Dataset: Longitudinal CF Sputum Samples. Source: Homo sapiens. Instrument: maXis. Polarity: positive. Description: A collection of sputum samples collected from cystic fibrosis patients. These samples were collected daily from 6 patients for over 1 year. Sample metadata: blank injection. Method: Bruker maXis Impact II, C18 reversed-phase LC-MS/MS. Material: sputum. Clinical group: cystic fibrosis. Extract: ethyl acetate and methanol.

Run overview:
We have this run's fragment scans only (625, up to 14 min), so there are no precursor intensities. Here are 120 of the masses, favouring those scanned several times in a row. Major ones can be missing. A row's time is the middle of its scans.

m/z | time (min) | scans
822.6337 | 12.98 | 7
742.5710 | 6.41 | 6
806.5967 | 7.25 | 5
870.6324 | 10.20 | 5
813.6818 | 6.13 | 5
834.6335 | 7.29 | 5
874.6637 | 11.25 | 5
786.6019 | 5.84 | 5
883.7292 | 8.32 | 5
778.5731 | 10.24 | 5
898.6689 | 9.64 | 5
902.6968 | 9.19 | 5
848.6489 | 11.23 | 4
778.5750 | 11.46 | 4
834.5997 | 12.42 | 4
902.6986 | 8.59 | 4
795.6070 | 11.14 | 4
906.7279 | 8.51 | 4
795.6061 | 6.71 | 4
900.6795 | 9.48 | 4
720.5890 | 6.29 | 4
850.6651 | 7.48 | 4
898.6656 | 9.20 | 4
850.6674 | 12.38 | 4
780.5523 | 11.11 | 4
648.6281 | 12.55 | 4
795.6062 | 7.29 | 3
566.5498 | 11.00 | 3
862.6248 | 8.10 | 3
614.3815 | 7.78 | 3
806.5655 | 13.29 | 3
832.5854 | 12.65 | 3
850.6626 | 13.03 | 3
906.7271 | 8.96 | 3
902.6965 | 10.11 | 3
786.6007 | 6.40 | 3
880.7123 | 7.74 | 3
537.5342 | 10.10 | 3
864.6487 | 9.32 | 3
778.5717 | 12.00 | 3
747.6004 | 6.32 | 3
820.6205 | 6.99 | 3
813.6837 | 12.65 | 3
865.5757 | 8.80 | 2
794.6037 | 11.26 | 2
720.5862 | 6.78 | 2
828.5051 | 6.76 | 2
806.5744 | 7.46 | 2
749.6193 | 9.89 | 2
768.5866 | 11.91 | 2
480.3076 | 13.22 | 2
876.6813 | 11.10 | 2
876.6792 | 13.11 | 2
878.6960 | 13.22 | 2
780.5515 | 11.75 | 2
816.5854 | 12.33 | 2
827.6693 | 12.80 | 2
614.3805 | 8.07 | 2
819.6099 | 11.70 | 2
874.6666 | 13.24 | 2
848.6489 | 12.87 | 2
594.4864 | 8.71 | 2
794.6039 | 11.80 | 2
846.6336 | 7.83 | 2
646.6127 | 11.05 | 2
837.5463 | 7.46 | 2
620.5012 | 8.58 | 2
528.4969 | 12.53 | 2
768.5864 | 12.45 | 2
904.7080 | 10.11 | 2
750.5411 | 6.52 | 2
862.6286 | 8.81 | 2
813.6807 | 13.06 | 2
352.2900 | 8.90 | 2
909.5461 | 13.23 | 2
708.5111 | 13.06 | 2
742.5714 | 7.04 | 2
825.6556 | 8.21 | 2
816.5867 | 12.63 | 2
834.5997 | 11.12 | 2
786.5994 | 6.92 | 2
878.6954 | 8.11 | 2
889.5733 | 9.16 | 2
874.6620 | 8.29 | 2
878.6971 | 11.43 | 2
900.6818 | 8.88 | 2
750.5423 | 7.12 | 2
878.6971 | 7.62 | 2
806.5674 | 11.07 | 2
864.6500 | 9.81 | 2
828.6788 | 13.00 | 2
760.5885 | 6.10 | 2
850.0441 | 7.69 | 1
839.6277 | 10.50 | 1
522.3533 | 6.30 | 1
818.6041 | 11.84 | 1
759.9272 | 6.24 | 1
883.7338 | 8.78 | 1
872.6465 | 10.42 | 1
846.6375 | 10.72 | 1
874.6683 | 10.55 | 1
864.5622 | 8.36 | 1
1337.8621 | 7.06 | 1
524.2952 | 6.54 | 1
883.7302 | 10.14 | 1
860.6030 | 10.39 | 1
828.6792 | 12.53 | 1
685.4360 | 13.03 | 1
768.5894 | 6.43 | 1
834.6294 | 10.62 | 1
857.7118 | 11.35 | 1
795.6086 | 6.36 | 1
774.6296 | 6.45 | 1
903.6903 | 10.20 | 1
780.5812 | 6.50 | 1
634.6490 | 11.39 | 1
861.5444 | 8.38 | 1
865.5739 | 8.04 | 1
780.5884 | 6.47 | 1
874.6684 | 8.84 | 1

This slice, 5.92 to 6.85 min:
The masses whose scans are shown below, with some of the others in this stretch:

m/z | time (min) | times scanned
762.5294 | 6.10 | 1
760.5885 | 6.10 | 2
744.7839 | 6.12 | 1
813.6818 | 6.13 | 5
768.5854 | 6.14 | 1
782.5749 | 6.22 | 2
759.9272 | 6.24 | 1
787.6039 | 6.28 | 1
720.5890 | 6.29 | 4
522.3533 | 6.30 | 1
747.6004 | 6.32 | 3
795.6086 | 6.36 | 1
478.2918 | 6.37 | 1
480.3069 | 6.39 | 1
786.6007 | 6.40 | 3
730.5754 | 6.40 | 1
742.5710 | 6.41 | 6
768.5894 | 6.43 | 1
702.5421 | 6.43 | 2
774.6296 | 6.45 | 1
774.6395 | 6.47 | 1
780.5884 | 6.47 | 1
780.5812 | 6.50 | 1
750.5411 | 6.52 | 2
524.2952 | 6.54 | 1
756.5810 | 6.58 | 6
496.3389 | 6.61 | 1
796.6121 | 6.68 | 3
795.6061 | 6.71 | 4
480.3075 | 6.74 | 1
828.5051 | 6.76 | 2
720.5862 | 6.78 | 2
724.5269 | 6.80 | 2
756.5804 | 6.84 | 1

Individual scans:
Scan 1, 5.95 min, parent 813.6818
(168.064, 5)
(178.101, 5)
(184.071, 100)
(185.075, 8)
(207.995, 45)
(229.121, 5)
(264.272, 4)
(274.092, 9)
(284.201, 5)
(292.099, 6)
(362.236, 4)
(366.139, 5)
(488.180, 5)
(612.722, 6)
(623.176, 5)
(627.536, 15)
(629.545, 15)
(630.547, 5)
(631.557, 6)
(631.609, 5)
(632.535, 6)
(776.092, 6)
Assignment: SM 42:2;O2, C47H93N2O6P, [M+H]+; sphingomyelin by its class-specific fragments. Sum composition; the individual chains are not resolved.
Assigned peaks:
168.064 C8H10NO3+
284.201 C19H26NO+
632.535 C36H75NO5P+

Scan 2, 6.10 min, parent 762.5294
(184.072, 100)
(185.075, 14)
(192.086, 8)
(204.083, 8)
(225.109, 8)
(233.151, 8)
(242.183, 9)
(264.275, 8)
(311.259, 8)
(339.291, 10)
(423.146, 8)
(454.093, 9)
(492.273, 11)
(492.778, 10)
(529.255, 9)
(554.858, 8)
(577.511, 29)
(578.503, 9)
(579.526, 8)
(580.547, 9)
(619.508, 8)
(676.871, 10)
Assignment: Probably PS 34:1, C40H76NO10P, as [M+H]+.
Assigned peaks:
192.086 C7H14NO5+
311.259 C19H35O3+
492.273 C23H43NO8P+

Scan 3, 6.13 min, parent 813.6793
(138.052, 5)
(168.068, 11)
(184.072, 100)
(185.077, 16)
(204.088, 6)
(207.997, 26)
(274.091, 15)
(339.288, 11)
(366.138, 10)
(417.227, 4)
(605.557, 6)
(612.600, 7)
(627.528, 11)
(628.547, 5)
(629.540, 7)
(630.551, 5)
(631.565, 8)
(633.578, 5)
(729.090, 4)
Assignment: SM 42:2;O2, C47H93N2O6P, [M+H]+; sphingomyelin by its class-specific fragments. Sum composition; the individual chains are not resolved.
Assigned peaks:
339.288 C21H39O3+

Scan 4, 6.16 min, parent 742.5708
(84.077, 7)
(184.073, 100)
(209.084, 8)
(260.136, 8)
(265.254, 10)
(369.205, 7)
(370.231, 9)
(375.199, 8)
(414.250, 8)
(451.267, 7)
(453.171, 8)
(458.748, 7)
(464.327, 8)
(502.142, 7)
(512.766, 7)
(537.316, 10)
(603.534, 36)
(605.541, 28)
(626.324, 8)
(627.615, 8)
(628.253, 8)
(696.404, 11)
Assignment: Lipid: PC O-34:3 (C42H80NO7P, [M+H]+).
Assigned peaks:
265.254 C18H33O+
603.534 C39H71O4+

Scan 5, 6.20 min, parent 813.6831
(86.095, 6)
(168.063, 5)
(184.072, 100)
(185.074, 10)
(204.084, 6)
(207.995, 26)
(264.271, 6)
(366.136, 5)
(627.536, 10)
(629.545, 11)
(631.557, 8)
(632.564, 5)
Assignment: [M+H]+ of SM 42:2;O2, C47H93N2O6P (rule-based lipid annotation).

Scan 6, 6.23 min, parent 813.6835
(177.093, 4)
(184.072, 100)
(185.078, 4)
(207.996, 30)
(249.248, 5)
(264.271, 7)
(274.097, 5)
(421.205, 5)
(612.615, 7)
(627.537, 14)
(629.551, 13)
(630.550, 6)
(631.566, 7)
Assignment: SM 42:2;O2, C47H93N2O6P, [M+H]+; sphingomyelin by its class-specific fragments.

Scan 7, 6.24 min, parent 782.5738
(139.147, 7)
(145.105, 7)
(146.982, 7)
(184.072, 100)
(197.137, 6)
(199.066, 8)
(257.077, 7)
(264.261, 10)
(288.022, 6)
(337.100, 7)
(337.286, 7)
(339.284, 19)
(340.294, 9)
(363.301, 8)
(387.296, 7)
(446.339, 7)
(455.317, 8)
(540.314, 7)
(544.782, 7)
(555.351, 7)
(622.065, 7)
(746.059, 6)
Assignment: Likely formula C44H80NO8P ([M+H]+, ion C44H81NO8P+). A better scan would help confirm this.
Assigned peaks:
139.147 C10H19+
257.077 C8H18O7P+
446.339 C24H49NO4P+

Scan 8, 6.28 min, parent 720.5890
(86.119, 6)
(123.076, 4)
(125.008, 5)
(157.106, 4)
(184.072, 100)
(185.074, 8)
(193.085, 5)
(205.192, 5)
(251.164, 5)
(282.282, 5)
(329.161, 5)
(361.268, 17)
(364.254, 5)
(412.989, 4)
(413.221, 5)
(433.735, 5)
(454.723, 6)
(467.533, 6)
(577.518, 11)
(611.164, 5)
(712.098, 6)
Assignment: Lipid: PC O-32:0 (C40H82NO7P, [M+H]+).
Assigned peaks:
193.085 C11H13O3+
251.164 C15H23O3+
577.518 C37H69O4+

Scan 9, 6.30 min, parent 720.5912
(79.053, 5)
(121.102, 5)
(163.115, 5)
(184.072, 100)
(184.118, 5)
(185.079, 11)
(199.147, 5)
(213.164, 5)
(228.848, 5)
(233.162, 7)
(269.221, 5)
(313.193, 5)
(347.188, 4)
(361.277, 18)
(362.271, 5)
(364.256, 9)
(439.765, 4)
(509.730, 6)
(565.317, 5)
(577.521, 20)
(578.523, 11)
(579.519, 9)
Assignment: Level 3: PC O-32:0 | C40H82NO7P | [M+H]+.
Assigned peaks:
79.053 C6H7+
121.102 C9H13+
185.079 C9H13O4+
199.147 C15H19+
213.164 C16H21+
362.271 C22H36NO3+
577.521 C37H69O4+
578.523 C33H73NO4P+

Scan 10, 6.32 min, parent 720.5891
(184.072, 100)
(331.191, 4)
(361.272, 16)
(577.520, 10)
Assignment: ether phosphatidylcholine; PC O-32:0; C40H82NO7P; [M+H]+.
Assigned peaks:
361.272 C23H37O3+
577.520 C37H69O4+

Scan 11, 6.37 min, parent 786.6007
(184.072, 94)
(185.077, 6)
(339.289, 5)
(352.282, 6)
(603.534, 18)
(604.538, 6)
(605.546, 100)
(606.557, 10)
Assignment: phosphatidylcholine; PC 36:2; C44H84NO8P; [M+H]+.
Assigned peaks:
339.289 C21H39O3+
352.282 C21H38NO3+
603.534 C39H71O4+

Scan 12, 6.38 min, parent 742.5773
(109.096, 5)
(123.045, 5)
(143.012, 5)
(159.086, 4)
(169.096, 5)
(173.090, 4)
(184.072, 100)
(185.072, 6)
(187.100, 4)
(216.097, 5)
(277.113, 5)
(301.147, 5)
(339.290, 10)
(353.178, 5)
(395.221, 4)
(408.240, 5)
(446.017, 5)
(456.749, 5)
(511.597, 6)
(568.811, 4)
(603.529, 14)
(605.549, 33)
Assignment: Lipid: PC O-34:3 (C42H80NO7P, [M+H]+).
Assigned peaks:
123.045 C7H7O2+
216.097 C6H19NO5P+
339.290 C21H39O3+
605.549 C39H73O4+

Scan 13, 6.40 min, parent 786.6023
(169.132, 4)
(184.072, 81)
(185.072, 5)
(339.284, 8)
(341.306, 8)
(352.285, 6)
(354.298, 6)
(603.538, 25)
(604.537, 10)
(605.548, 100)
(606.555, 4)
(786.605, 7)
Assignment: Lipid: PC 36:2 (C44H84NO8P, [M+H]+).
Assigned peaks:
352.285 C21H38NO3+
354.298 C21H40NO3+
603.538 C39H71O4+
604.537 C35H75NO4P+
605.548 C39H73O4+
786.605 C44H85NO8P+ precursor

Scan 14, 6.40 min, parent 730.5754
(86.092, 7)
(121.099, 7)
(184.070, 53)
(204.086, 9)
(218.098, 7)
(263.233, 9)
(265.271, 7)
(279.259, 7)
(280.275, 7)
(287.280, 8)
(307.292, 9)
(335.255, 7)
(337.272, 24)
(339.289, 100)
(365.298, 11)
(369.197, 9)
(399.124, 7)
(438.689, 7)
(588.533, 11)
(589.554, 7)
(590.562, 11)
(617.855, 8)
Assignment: Ion formula probably C41H81NO7P+. Likely class: Glycerophospholipids.
Assigned peaks:
335.255 C21H35O3+
337.272 C21H37O3+
339.289 C21H39O3+
588.533 C38H70NO3+
589.554 C39H73O3+
590.562 C35H77NO3P+

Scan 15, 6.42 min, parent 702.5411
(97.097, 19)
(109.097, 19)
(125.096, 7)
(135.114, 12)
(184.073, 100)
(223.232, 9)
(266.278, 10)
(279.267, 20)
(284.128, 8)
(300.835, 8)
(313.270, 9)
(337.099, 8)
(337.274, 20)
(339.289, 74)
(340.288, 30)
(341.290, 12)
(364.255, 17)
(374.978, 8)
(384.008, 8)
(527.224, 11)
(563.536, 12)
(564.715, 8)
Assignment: Composition C39H77NO7P+; not identified further. Likely class: Glycerophospholipids.
Assigned peaks:
125.096 C8H13O+
279.267 C19H35O+
337.274 C21H37O3+
339.289 C21H39O3+
563.536 C37H71O3+

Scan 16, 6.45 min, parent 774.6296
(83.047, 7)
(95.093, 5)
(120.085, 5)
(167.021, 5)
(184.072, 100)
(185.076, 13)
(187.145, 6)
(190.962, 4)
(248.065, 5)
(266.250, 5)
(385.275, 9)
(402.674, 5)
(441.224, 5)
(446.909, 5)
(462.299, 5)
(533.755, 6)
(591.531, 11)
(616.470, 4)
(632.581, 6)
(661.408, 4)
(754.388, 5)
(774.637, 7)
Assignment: Probably PC O-36:1, C44H88NO7P, as [M+H]+. A better scan would help confirm this.
Assigned peaks:
248.065 C9H15NO5P+
385.275 C25H37O3+
462.299 C23H45NO6P+
591.531 C38H71O4+
616.470 C34H67NO6P+
774.637 C44H89NO7P+ precursor

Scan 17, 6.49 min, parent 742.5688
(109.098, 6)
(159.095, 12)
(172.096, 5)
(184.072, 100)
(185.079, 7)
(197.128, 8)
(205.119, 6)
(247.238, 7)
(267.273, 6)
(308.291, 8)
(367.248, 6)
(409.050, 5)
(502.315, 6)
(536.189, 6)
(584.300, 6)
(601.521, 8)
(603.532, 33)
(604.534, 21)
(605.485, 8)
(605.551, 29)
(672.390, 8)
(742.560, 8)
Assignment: [M+H]+ of PC O-34:3, C42H80NO7P (rule-based lipid annotation). Sum composition; the individual chains are not resolved.
Assigned peaks:
172.096 C8H14NO3+
185.079 C9H13O4+
197.128 C8H22O3P+
601.521 C39H69O4+
603.532 C39H71O4+
605.485 C34H70O6P+
605.551 C39H73O4+

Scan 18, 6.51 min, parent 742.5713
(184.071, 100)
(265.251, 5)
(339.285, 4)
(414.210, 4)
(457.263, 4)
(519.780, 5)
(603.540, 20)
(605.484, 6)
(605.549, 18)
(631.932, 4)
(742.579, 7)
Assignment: ether phosphatidylcholine; PC O-34:3; C42H80NO7P; [M+H]+.
Assigned peaks:
265.251 C18H33O+
339.285 C21H39O3+
605.484 C34H70O6P+
605.549 C39H73O4+
742.579 C42H81NO7P+ precursor

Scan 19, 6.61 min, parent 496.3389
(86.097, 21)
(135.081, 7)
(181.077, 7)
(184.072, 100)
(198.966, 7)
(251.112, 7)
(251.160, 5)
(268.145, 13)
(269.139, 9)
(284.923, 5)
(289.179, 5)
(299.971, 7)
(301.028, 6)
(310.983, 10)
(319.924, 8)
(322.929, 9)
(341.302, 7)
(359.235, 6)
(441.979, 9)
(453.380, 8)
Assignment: Ion formula probably C24H51NO7P+. Likely class: Glycerophospholipids.
Assigned peaks:
86.097 C5H12N+
135.081 C9H11O+
341.302 C21H41O3+

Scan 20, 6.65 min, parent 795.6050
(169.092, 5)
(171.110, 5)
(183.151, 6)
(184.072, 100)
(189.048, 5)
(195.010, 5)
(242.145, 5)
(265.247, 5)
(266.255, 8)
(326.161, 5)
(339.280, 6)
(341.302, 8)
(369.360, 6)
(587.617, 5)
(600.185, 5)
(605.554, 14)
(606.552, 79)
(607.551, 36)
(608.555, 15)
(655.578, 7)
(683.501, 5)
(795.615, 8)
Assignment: Ion formula probably C45H84N2O7P+. Another ion of the same compound would help confirm this.
Assigned peaks:
341.302 C21H41O3+
606.552 C35H77NO4P+
683.501 C39H72O7P+

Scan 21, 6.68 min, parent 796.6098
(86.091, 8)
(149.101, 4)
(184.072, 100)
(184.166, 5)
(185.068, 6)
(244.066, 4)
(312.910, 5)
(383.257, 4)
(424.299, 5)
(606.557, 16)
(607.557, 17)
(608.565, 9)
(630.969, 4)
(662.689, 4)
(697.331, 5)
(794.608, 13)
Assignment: Ion formula probably C44H88NNaO7P+. Another ion of the same compound would help confirm this.

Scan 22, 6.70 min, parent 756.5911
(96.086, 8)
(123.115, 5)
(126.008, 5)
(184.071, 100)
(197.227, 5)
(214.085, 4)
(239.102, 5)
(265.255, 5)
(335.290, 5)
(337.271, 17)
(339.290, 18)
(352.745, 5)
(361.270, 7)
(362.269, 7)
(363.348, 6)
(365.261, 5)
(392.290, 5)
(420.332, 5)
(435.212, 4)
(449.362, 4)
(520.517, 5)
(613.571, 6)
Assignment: Ion formula probably C43H83NO7P+. Likely class: Glycerophospholipids.
Assigned peaks:
197.227 C14H29+
239.102 C9H20O5P+
337.271 C21H37O3+
339.290 C21H39O3+
361.270 C23H37O3+
362.269 C22H36NO3+
392.290 C20H43NO4P+
449.362 C28H49O4+

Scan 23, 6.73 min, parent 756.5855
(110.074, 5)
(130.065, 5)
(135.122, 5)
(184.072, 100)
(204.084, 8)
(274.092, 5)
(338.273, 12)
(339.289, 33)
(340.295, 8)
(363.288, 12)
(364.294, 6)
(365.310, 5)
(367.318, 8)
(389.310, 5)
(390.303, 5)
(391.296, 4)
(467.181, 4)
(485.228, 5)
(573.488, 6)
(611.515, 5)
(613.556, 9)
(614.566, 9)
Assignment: Ion formula probably C43H83NO7P+.
Assigned peaks:
130.065 C9H8N+
339.289 C21H39O3+
363.288 C23H39O3+
364.294 C19H43NO3P+
367.318 C23H43O3+
573.488 C37H65O4+
611.515 C37H72O4P+
613.556 C41H73O3+

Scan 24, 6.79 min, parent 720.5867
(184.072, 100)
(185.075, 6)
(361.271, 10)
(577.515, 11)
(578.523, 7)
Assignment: Level 3: PC O-32:0 | C40H82NO7P | [M+H]+.
Assigned peaks:
361.271 C23H37O3+
577.515 C37H69O4+
578.523 C33H73NO4P+

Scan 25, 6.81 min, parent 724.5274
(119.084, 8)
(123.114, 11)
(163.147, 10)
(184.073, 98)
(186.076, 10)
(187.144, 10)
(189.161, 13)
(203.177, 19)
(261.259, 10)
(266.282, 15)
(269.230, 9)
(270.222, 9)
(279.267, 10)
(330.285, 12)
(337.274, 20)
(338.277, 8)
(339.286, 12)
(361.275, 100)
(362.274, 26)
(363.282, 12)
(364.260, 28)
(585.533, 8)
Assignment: Composition C41H75NO7P+; not identified further. Likely class: Glycerophospholipids.
Assigned peaks:
119.084 C9H11+
163.147 C12H19+
203.177 C15H23+
261.259 C19H33+
266.282 C18H36N+
270.222 C19H28N+
279.267 C19H35O+
337.274 C21H37O3+
339.286 C21H39O3+
361.275 C23H37O3+

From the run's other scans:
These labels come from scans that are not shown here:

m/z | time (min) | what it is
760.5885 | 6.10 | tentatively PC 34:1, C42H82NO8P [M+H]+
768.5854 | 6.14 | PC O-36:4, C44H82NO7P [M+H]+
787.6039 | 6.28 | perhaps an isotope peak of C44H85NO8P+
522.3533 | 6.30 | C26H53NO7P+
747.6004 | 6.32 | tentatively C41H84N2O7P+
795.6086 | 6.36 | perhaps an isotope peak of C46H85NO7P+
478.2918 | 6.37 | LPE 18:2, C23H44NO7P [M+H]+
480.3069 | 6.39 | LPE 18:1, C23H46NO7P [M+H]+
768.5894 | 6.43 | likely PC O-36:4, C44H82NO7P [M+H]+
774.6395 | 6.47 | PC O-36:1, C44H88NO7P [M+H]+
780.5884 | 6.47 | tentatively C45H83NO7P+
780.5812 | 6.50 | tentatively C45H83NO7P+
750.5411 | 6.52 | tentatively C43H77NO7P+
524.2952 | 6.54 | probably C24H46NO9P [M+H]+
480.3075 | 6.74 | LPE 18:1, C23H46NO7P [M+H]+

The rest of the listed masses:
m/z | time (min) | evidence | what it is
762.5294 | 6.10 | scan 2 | likely PS 34:1, C40H76NO10P [M+H]+
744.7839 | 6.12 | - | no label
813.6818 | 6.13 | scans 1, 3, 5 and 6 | SM 42:2;O2, C47H93N2O6P [M+H]+
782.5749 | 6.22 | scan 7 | probably C44H80NO8P [M+H]+
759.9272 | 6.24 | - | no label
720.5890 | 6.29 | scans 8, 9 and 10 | PC O-32:0, C40H82NO7P [M+H]+
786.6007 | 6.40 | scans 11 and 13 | PC 36:2, C44H84NO8P [M+H]+
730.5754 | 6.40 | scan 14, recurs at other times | tentatively C41H81NO7P+ (perhaps background, or a peak's tail)
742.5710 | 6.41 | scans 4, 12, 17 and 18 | PC O-34:3, C42H80NO7P [M+H]+
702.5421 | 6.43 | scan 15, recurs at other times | C39H77NO7P+ (perhaps background, or a peak's tail)
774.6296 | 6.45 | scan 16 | likely PC O-36:1, C44H88NO7P [M+H]+
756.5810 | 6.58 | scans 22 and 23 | tentatively C43H83NO7P+
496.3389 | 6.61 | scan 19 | tentatively C24H51NO7P+
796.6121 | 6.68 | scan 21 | tentatively C44H88NNaO7P+
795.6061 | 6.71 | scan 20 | tentatively C45H84N2O7P+
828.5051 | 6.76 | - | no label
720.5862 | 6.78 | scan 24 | PC O-32:0, C40H82NO7P [M+H]+
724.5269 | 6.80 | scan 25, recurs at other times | C41H75NO7P+ (perhaps background, or a peak's tail)
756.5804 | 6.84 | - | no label